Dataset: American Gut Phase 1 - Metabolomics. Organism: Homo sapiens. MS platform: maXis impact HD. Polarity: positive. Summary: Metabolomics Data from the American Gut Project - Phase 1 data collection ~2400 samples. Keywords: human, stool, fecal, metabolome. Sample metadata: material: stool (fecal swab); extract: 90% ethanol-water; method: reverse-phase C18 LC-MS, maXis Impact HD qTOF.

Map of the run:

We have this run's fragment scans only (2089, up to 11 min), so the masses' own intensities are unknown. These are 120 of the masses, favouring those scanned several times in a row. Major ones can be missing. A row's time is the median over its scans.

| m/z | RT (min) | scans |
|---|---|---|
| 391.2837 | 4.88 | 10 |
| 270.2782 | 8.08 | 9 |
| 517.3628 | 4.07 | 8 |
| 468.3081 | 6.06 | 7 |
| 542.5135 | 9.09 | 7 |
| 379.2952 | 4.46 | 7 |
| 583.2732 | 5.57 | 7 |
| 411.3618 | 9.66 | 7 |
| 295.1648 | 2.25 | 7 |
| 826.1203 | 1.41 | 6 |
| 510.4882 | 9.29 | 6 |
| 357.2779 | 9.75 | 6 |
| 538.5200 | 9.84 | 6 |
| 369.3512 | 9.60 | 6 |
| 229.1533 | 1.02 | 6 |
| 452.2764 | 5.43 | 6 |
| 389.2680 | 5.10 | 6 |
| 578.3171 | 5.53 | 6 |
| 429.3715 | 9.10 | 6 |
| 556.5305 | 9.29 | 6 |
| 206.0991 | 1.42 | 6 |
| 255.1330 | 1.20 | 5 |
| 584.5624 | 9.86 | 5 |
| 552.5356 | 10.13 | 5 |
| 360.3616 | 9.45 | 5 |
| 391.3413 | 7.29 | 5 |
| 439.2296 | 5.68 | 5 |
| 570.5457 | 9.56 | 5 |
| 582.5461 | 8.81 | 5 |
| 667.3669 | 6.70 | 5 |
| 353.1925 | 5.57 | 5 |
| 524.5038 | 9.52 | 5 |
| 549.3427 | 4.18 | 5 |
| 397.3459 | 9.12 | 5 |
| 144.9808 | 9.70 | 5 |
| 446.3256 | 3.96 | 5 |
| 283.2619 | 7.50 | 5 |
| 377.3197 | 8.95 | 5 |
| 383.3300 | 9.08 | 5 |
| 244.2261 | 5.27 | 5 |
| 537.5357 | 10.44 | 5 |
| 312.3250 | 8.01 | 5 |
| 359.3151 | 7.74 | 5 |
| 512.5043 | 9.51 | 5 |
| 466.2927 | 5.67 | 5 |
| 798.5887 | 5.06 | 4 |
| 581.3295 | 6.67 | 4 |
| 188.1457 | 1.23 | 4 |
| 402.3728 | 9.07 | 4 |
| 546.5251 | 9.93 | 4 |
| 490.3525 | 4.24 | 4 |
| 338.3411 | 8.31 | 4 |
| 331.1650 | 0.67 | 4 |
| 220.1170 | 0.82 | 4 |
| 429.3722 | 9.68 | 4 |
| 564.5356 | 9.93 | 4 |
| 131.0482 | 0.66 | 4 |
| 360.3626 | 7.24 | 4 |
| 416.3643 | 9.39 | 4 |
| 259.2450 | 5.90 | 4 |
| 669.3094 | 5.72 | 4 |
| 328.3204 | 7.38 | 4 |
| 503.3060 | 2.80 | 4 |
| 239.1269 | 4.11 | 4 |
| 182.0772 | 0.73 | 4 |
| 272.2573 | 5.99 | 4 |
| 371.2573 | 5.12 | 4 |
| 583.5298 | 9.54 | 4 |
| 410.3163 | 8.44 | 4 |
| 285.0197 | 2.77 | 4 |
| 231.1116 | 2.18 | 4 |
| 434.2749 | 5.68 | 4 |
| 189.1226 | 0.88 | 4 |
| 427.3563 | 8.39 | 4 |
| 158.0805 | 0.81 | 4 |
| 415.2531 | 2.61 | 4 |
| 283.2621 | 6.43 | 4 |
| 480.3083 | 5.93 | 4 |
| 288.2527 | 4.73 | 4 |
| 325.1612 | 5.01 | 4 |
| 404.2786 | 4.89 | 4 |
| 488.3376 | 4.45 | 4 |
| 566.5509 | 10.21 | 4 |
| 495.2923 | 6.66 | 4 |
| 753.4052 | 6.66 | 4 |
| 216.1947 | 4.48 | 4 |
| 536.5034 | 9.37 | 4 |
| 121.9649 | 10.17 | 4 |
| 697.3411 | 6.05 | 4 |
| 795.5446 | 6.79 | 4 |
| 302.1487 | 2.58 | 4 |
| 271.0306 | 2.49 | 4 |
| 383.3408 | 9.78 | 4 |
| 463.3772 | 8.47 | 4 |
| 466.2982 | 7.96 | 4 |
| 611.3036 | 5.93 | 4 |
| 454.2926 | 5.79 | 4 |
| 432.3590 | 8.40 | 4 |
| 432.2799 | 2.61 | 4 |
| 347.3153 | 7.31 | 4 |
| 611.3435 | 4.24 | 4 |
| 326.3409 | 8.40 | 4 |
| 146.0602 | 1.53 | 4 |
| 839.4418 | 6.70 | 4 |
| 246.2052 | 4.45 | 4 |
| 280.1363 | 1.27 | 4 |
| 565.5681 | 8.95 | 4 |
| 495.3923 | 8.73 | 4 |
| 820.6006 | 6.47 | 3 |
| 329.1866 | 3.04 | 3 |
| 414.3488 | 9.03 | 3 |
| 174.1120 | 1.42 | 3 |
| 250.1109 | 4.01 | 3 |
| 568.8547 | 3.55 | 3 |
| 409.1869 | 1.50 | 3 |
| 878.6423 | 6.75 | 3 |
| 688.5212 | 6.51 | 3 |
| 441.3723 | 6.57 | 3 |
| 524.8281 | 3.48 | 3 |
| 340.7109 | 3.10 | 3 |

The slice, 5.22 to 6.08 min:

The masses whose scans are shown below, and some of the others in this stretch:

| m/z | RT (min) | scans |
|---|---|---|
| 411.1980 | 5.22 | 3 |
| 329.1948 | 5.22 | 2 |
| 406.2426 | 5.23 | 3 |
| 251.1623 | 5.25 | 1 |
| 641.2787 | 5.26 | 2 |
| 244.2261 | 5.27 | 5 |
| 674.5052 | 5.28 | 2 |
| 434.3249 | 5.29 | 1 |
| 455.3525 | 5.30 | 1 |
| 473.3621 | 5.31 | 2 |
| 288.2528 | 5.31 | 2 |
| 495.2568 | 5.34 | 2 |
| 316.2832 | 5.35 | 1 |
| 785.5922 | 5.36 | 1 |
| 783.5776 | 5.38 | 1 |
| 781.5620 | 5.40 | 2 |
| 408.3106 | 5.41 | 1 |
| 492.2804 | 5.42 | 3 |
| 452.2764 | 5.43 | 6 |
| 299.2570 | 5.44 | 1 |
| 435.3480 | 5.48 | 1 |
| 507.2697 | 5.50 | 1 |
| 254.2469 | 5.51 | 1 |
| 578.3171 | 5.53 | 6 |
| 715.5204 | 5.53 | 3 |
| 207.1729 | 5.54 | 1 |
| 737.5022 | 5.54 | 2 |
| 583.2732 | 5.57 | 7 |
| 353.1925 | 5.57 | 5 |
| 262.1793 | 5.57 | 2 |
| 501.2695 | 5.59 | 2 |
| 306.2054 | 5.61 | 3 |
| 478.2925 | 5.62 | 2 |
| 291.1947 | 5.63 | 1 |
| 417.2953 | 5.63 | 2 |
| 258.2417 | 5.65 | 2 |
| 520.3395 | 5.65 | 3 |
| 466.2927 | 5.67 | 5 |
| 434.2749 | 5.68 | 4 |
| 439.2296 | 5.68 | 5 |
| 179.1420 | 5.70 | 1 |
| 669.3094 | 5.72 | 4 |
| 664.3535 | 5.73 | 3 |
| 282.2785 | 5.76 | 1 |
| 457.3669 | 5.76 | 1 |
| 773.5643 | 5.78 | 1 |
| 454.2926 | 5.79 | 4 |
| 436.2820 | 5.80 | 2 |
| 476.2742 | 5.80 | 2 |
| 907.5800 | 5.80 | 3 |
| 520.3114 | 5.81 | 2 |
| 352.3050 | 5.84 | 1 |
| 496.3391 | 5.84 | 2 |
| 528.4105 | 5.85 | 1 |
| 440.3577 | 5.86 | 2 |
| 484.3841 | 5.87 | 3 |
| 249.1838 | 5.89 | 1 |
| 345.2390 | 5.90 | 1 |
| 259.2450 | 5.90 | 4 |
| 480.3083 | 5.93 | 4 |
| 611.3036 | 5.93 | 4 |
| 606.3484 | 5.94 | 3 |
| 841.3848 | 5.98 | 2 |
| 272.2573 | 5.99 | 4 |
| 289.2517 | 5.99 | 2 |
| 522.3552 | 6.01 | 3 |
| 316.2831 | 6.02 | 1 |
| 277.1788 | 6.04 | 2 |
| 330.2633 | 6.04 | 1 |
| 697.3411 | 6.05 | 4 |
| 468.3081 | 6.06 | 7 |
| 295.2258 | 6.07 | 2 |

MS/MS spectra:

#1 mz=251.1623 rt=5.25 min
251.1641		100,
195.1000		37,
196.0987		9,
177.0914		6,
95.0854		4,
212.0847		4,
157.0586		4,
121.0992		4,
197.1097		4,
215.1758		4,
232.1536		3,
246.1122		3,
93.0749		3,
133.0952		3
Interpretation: Tentative composition C15H23O3+. This scan alone may not settle the call.
Annotated peaks:
m/z 251.1641 C15H23O3+ precursor
m/z 195.1000 C11H15O3+ loss of C4H8
m/z 177.0914 C11H13O2+ loss of C4H10O
m/z 121.0992 C9H13+
m/z 95.0854 C7H11+

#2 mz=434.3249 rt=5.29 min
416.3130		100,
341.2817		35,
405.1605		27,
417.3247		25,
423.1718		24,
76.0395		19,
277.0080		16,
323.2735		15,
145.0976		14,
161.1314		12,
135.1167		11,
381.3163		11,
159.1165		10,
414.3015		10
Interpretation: Likely Glycolithocholic acid, CC(CCC(=O)NCC(=O)O)C1CCC2C3CCC4CC(O)CCC4(C)C3CCC12C or a close isomer (C26H43NO4, [M+H]+).
Possible structures for C26H43NO4 [M+H]+ (probability):
Glycolithocholic acid, CC(CCC(=O)NCC(=O)O)C1CCC2C3CCC4CC(O)CCC4(C)C3CCC12C, p=0.10
none of these, p=0.90
Annotated peaks:
m/z 416.3130 C26H42NO3+ loss of H2O
m/z 341.2817 C24H37O+ loss of C2H7NO3
m/z 323.2735 C24H35+
m/z 161.1314 C12H17+
m/z 159.1165 C12H15+
m/z 135.1167 C10H15+
m/z 76.0395 C2H6NO2+

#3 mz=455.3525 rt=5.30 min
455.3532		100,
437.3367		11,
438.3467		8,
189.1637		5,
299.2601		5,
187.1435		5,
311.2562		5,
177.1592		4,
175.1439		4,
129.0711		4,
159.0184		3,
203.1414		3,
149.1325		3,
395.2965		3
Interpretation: Tentative composition C30H47O3+.

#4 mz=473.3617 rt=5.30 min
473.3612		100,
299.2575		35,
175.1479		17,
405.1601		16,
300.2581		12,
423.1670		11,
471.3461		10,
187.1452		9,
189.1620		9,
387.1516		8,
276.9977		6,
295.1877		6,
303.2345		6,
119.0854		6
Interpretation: Composition C30H49O4+; not identified further.

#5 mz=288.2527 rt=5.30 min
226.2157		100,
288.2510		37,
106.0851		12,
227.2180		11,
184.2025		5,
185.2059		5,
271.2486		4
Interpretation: Likely formula C16H33NO3 ([M+H]+, ion C16H34NO3+). This scan alone may not settle the call.
Annotated peaks:
m/z 288.2510 C16H34NO3+ precursor
m/z 226.2157 C14H28NO+ loss of C2H6O2
m/z 106.0851 C4H12NO2+

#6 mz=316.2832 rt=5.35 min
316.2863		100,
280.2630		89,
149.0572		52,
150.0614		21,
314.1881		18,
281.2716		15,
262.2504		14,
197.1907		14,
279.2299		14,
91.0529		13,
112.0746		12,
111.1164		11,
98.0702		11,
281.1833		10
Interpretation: Mass differences fit 2 H2O to 280.2630, 3 H2O to 262.2504. By mass alone: 111.1164 C8H15+.

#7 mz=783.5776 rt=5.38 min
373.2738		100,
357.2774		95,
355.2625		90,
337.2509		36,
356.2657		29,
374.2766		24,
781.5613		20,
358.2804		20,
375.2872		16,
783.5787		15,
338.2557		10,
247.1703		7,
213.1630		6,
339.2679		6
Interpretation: [M+H]+ of C48H78O8; a weak lead is CC(CCC(=O)O)C1CCC2C3C(O)CC4CC(OC(=O)CCC(C)C5CCC6C7C(O)CC8CC(O)CCC8(C)C7CC(O)C56C)CCC4(C)C3CCC12C or something close to it.
Possible structures for C48H78O8 [M+H]+ (probability):
CC(CCC(=O)O)C1CCC2C3C(O)CC4CC(OC(=O)CCC(C)C5CCC6C7C(O)CC8CC(O)CCC8(C)C7CC(O)C56C)CCC4(C)C3CCC12C, p=0.38
CC(CCC(=O)OC1CCC2(C)C(C1)CC(O)C1C2CC(O)C2(C)C(C(C)CCC(=O)O)CCC12)C1CCC2C3CCC4CC(O)CCC4(C)C3CC(O)C12C, p=0.10
CC(CCC(=O)OC1CCC2(C)C(C1)CC(O)C1C2CC(O)C2(C)C(C(C)CCC(=O)O)CCC12)C1CCC2C3C(O)CC4CC(O)CCC4(C)C3CCC12C, p=0.07
none of these, p=0.45
Annotated peaks:
m/z 783.5787 C48H79O8+ precursor
m/z 375.2872 C24H39O3+
m/z 373.2738 C24H37O3+
m/z 357.2774 C24H37O2+
m/z 355.2625 C24H35O2+
m/z 339.2679 C24H35O+
m/z 337.2509 C24H33O+
m/z 213.1630 C16H21+

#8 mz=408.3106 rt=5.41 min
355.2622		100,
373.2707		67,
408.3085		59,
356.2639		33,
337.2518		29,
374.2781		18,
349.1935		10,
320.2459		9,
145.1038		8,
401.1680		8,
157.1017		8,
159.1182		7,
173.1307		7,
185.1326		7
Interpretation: Tentatively 3a,7k-chenodeoxy-cholic-acid, CC(CCC(=O)O)C1CCC2C3C(=O)CC4CC(O)CCC4(C)C3CCC12C (C24H38O4, [M+NH4]+). Likely class: Steroids and steroid derivatives.
Possible structures for C24H38O4 [M+NH4]+ (probability):
3a,7k-chenodeoxy-cholic-acid, CC(CCC(=O)O)C1CCC2C3C(=O)CC4CC(O)CCC4(C)C3CCC12C, p=0.58
7alpha-hydroxy-3-oxo-5beta-cholan-24-oate, CC(CCC(=O)O)C1CCC2C3C(O)CC4CC(=O)CCC4(C)C3CCC12C, p=0.11
Apocholic acid, CC(CCC(=O)O)C1CCC2=C3CCC4CC(O)CCC4(C)C3CC(O)C21C, p=0.04
CC(CCC(=O)O)C1CCC2C3CC(=O)C4CC(O)CCC4(C)C3CCC12C, p=0.03
none of these, p=0.24
Annotated peaks:
m/z 408.3085 C24H42NO4+ precursor
m/z 373.2707 C24H37O3+ loss of H2O + NH3
m/z 355.2622 C24H35O2+ loss of 2 H2O + NH3
m/z 337.2518 C24H33O+
m/z 185.1326 C14H17+
m/z 173.1307 C13H17+

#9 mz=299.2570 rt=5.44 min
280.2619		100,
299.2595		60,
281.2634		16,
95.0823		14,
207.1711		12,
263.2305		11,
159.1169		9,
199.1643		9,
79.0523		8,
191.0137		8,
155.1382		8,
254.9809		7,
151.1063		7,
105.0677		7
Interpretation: No annotation.

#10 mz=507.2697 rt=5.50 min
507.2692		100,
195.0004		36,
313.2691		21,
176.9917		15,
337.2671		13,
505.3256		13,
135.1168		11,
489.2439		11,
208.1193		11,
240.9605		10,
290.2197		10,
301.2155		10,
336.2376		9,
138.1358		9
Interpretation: Composition C22H45NaO9P+; not identified further. This ion alone may not settle the call.

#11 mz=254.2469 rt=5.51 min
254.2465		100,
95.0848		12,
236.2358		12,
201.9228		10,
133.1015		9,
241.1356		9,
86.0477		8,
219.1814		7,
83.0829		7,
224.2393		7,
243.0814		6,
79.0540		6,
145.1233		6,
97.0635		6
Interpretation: Likely formula C16H31NO ([M+H]+, ion C16H32NO+).

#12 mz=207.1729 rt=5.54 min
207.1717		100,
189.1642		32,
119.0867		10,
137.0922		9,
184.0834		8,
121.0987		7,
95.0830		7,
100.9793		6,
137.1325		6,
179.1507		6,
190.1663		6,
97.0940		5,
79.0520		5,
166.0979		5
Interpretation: Tentative composition C14H23O+.

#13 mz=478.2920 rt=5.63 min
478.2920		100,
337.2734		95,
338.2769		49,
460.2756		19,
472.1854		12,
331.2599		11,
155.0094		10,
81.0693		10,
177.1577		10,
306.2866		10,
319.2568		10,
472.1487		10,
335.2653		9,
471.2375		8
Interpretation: Tentative composition C23H45NO7P+.
Annotated peaks:
m/z 478.2920 C23H45NO7P+ precursor
m/z 337.2734 C21H37O3+
m/z 331.2599 C22H35O2+
m/z 155.0094 C3H8O5P+
m/z 81.0693 C6H9+

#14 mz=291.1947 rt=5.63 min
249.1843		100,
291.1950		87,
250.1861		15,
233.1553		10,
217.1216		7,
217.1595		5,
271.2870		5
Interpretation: Likely formula C18H26O3 ([M+H]+, ion C18H27O3+). This scan alone may not settle the call.
Annotated peaks:
m/z 291.1950 C18H27O3+ precursor
m/z 249.1843 C16H25O2+ loss of C2H2O
m/z 217.1216 C14H17O2+ loss of C4H10O

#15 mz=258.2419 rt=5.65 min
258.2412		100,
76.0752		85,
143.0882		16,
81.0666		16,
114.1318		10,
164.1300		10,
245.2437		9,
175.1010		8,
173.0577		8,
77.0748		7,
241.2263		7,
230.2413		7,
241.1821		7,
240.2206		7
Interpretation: [M+H]+ of C15H31NO2; a weak lead is Lauric isopropanolamide, CCCCCCCCCCCC(=O)NCC(C)O or something close to it.
Possible structures for C15H31NO2 [M+H]+ (probability):
Lauric isopropanolamide, CCCCCCCCCCCC(=O)NCC(C)O, p=0.38
none of these, p=0.62
Annotated peaks:
m/z 258.2412 C15H32NO2+ precursor
m/z 76.0752 C3H10NO+

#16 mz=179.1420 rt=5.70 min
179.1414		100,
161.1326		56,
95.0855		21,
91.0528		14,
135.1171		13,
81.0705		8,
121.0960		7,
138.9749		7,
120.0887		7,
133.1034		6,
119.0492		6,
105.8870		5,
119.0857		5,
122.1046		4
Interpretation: Likely formula C12H18O ([M+H]+, ion C12H19O+).
Annotated peaks:
m/z 179.1414 C12H19O+ precursor
m/z 161.1326 C12H17+ loss of H2O
m/z 135.1171 C10H15+ loss of C2H4O
m/z 119.0857 C9H11+ loss of C3H8O
m/z 95.0855 C7H11+ loss of C5H8O
m/z 91.0528 C7H7+ loss of C5H12O
m/z 81.0705 C6H9+ loss of C6H10O

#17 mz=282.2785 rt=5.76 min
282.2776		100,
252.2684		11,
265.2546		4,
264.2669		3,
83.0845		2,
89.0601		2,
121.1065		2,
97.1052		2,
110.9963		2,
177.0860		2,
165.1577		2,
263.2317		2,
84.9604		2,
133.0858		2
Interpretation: Composition C18H36NO+; not identified further. Possibly formed in the source.

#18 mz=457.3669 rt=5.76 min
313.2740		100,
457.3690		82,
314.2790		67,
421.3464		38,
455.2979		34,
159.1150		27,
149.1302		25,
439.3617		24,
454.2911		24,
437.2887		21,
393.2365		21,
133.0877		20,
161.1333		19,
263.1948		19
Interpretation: Composition C30H49O3+; not identified further.

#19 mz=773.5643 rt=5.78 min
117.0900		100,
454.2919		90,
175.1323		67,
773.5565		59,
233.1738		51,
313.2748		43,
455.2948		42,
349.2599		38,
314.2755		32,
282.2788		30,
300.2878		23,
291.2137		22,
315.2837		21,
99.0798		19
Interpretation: Tentative composition C39H81O14+. This scan alone may not settle the call.

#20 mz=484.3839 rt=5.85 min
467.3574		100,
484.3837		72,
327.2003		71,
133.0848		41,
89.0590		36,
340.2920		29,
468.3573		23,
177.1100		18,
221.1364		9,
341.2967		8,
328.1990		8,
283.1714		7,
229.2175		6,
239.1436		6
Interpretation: [M+NH4]+ of C24H50O8; a weak lead is CCCCCCCCCCOCCOCCOCCOCCOCCOCCOCCO or something close to it.
Annotated peaks:
m/z 484.3837 C24H54NO8+ precursor
m/z 467.3574 C24H51O8+ loss of NH3
m/z 327.2003 C14H31O8+
m/z 283.1714 C12H27O7+
m/z 221.1364 C10H21O5+
m/z 177.1100 C8H17O4+
m/z 133.0848 C6H13O3+
m/z 89.0590 C4H9O2+

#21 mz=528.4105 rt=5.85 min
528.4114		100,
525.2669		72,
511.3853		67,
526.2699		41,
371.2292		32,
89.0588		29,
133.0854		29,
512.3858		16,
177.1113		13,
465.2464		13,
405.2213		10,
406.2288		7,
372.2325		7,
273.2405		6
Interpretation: Likely formula C26H54O9 ([M+NH4]+, ion C26H58NO9+).

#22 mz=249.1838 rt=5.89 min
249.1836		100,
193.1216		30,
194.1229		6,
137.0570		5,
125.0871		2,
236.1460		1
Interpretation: Likely formula C16H24O2 ([M+H]+, ion C16H25O2+). This scan alone may not settle the call.
Possible structures for C16H24O2 [M+H]+ (probability):
3',5'-Bis(tert-butyl)-4'-hydroxyacetophenone, CC(=O)c1cc(C(C)(C)C)c(O)c(C(C)(C)C)c1, p=0.07
[4-(5,5-dimethylhexan-3-yl)phenyl] acetate, CCC(CC(C)(C)C)c1ccc(OC(C)=O)cc1, p=0.04
none of these, p=0.89
Annotated peaks:
m/z 249.1836 C16H25O2+ precursor
m/z 193.1216 C12H17O2+ loss of C4H8

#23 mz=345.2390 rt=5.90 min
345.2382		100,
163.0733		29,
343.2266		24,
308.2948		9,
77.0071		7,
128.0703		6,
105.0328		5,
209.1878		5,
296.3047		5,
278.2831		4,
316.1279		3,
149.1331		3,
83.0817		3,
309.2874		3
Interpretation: Tentative composition C22H33O3+. This scan alone may not settle the call.

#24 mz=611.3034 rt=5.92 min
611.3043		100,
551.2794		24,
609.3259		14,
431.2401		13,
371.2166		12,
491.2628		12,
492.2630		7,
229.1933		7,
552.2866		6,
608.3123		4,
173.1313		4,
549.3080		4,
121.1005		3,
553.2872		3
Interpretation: Tentative composition C29H48NaO12+. This scan alone may not settle the call.
Annotated peaks:
m/z 611.3043 C29H48NaO12+ precursor
m/z 551.2794 C27H44NaO10+ loss of C2H4O2
m/z 491.2628 C27H39O8+
m/z 431.2401 C23H36NaO6+
m/z 371.2166 C21H32NaO4+
m/z 229.1933 C17H25+
m/z 173.1313 C13H17+
m/z 121.1005 C9H13+

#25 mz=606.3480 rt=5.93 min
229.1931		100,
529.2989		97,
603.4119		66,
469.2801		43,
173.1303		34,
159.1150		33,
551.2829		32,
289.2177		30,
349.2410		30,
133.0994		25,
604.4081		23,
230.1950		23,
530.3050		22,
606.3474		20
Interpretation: Tentative composition C29H52NO12+. This scan alone may not settle the call.
Annotated peaks:
m/z 606.3474 C29H52NO12+ precursor
m/z 529.2989 C27H45O10+ loss of C2H7NO2
m/z 229.1931 C17H25+
m/z 173.1303 C13H17+
m/z 159.1150 C12H15+
m/z 133.0994 C10H13+

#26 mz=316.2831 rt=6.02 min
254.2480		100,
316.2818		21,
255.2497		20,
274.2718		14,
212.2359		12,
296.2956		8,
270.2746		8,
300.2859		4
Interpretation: Composition C18H38NO3+; not identified further. This scan alone may not settle the call.
Possible structures for C18H37NO3 [M+H]+ (probability):
N-[2-(2-hydroxyethoxy)ethyl]tetradecanamide, CCCCCCCCCCCCCC(=O)NCCOCCO, p=0.11
none of these, p=0.89
Annotated peaks:
m/z 316.2818 C18H38NO3+ precursor
m/z 274.2718 C16H36NO2+ loss of C2H2O
m/z 254.2480 C16H32NO+ loss of C2H6O2
m/z 212.2359 C14H30N+

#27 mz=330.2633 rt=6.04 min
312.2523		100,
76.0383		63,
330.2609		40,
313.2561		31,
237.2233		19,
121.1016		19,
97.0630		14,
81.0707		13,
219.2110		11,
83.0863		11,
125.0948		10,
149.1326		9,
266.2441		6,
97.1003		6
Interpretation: Likely 3-hydroxyhexadecanoyl glycine, CCCCCCCCCCCCCC(O)CC(=O)NCC(=O)O or a close isomer (C18H35NO4, [M+H]+). Likely class: Carboxylic acids and derivatives.
Annotated peaks:
m/z 330.2609 C18H36NO4+ precursor
m/z 312.2523 C18H34NO3+ loss of H2O
m/z 266.2441 C17H32NO+ loss of CH2O2 + H2O
m/z 219.2110 C16H27+
m/z 149.1326 C11H17+
m/z 125.0948 C8H13O+
m/z 121.1016 C9H13+
m/z 97.1003 C7H13+
m/z 97.0630 C6H9O+
m/z 83.0863 C6H11+
m/z 76.0383 C2H6NO2+

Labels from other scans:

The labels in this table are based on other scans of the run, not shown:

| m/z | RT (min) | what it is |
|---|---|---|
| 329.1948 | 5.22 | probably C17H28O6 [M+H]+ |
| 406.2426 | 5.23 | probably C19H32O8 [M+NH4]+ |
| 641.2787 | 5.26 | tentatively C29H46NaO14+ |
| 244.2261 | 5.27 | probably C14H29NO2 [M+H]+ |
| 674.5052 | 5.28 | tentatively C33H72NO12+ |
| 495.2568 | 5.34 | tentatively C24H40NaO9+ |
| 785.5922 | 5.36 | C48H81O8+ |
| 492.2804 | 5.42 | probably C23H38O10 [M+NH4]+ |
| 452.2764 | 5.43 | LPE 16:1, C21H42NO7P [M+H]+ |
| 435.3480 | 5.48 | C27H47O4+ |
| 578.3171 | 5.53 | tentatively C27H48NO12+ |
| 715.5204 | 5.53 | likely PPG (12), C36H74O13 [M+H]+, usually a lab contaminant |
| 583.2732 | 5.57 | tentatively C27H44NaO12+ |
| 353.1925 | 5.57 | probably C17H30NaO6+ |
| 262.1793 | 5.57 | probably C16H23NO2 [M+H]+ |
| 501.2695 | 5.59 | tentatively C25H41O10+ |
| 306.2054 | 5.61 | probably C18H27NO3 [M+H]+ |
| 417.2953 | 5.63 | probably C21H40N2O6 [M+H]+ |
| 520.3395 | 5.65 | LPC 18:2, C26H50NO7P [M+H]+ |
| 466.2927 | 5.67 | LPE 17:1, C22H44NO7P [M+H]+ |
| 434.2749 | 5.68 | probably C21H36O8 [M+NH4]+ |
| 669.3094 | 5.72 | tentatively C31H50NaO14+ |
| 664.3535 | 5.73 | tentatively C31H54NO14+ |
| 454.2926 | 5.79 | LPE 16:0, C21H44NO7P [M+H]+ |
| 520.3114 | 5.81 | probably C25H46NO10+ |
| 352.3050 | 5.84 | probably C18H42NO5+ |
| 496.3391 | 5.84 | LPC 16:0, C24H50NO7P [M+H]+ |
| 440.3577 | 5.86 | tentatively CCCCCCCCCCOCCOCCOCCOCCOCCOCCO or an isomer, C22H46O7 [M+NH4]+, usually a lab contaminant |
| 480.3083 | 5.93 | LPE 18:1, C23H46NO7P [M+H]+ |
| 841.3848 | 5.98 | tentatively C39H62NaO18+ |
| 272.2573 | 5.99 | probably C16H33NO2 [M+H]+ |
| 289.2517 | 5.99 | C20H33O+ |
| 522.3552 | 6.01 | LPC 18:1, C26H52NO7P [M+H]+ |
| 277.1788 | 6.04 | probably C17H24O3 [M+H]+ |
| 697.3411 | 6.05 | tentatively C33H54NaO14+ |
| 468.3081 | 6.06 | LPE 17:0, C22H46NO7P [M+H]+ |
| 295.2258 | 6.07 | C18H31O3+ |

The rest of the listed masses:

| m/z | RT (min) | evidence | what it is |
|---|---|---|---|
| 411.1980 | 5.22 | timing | probably [M+Na]+ of the molecule that gives 406.2426 (C19H32O8) |
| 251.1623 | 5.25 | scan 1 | tentatively C15H23O3+ |
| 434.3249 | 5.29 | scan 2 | likely Glycolithocholic acid or an isomer, C26H43NO4 [M+H]+ |
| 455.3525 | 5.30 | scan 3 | tentatively C30H47O3+ |
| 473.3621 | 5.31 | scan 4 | probably C30H49O4+ |
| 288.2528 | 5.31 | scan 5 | probably C16H33NO3 [M+H]+ |
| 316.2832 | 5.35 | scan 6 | unlabelled |
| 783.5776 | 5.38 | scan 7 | tentatively CC(CCC(=O)O)C1CCC2C3C(O)CC4CC(OC(=O)CCC(C)C5CCC6C7C(O)CC8CC(O)CCC8(C)C7CC(O)C56C)CCC4(C)C3CCC12C or an isomer, C48H78O8 [M+H]+ |
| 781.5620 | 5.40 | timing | probably [2M+H]+ of the molecule that gives 408.3106 (tentatively 3a,7k-chenodeoxy-cholic-acid) |
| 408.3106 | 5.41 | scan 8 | tentatively 3a,7k-chenodeoxy-cholic-acid, C24H38O4 [M+NH4]+ |
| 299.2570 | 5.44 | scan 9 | unlabelled |
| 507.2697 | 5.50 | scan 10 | probably C22H45NaO9P+ |
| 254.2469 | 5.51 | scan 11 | probably C16H31NO [M+H]+ |
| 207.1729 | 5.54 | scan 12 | tentatively C14H23O+ |
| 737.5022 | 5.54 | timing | probably [M+Na]+ of the molecule that gives 715.5204 (likely PPG (12)), usually a lab contaminant |
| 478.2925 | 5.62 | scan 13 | tentatively C23H45NO7P+ |
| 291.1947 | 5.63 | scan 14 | probably C18H26O3 [M+H]+ |
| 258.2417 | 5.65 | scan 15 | tentatively Lauric isopropanolamide or an isomer, C15H31NO2 [M+H]+ |
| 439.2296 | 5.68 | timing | probably [M+Na]+ of the molecule that gives 434.2749 (C21H36O8) |
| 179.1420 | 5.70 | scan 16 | probably C12H18O [M+H]+ |
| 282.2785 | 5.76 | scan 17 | probably C18H36NO+ |
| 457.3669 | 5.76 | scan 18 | probably C30H49O3+ |
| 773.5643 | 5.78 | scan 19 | tentatively C39H81O14+ |
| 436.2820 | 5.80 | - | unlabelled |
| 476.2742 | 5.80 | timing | probably [M+Na]+ of the molecule that gives 454.2926 (LPE 16:0) |
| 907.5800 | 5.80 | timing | probably [2M+H]+ of the molecule that gives 454.2926 (LPE 16:0) |
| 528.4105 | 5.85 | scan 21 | probably C26H54O9 [M+NH4]+ |
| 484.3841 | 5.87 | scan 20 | tentatively CCCCCCCCCCOCCOCCOCCOCCOCCOCCOCCO or an isomer, C24H50O8 [M+NH4]+, usually a lab contaminant |
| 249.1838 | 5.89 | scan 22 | probably C16H24O2 [M+H]+ |
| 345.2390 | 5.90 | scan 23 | tentatively C22H33O3+ |
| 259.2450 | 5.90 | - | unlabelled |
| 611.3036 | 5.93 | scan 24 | tentatively C29H48NaO12+ |
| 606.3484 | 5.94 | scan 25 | tentatively C29H52NO12+ |
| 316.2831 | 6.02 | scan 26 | probably C18H38NO3+ |
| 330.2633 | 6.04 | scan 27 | likely 3-hydroxyhexadecanoyl glycine or an isomer, C18H35NO4 [M+H]+ |

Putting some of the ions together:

- At 5.23 min, 2 masses probably come from one molecule, C19H32O8: 406.2426 [M+NH4]+ and 411.1980 [M+Na]+.
- At 5.41 min, 2 masses probably come from one molecule, tentatively 3a,7k-chenodeoxy-cholic-acid (C24H38O4): 408.3106 [M+NH4]+ and 781.5620 [2M+H]+.
- At 5.53 min, 2 masses probably come from one molecule, likely PPG (12) (C36H74O13), usually a lab contaminant: 715.5204 [M+H]+ and 737.5022 [M+Na]+.
- At 5.68 min, 2 masses probably come from one molecule, C21H36O8: 434.2749 [M+NH4]+ and 439.2296 [M+Na]+.
- At 5.79 min, 3 masses probably come from one molecule, LPE 16:0 (C21H44NO7P): 454.2926 [M+H]+, 476.2742 [M+Na]+ and 907.5800 [2M+H]+.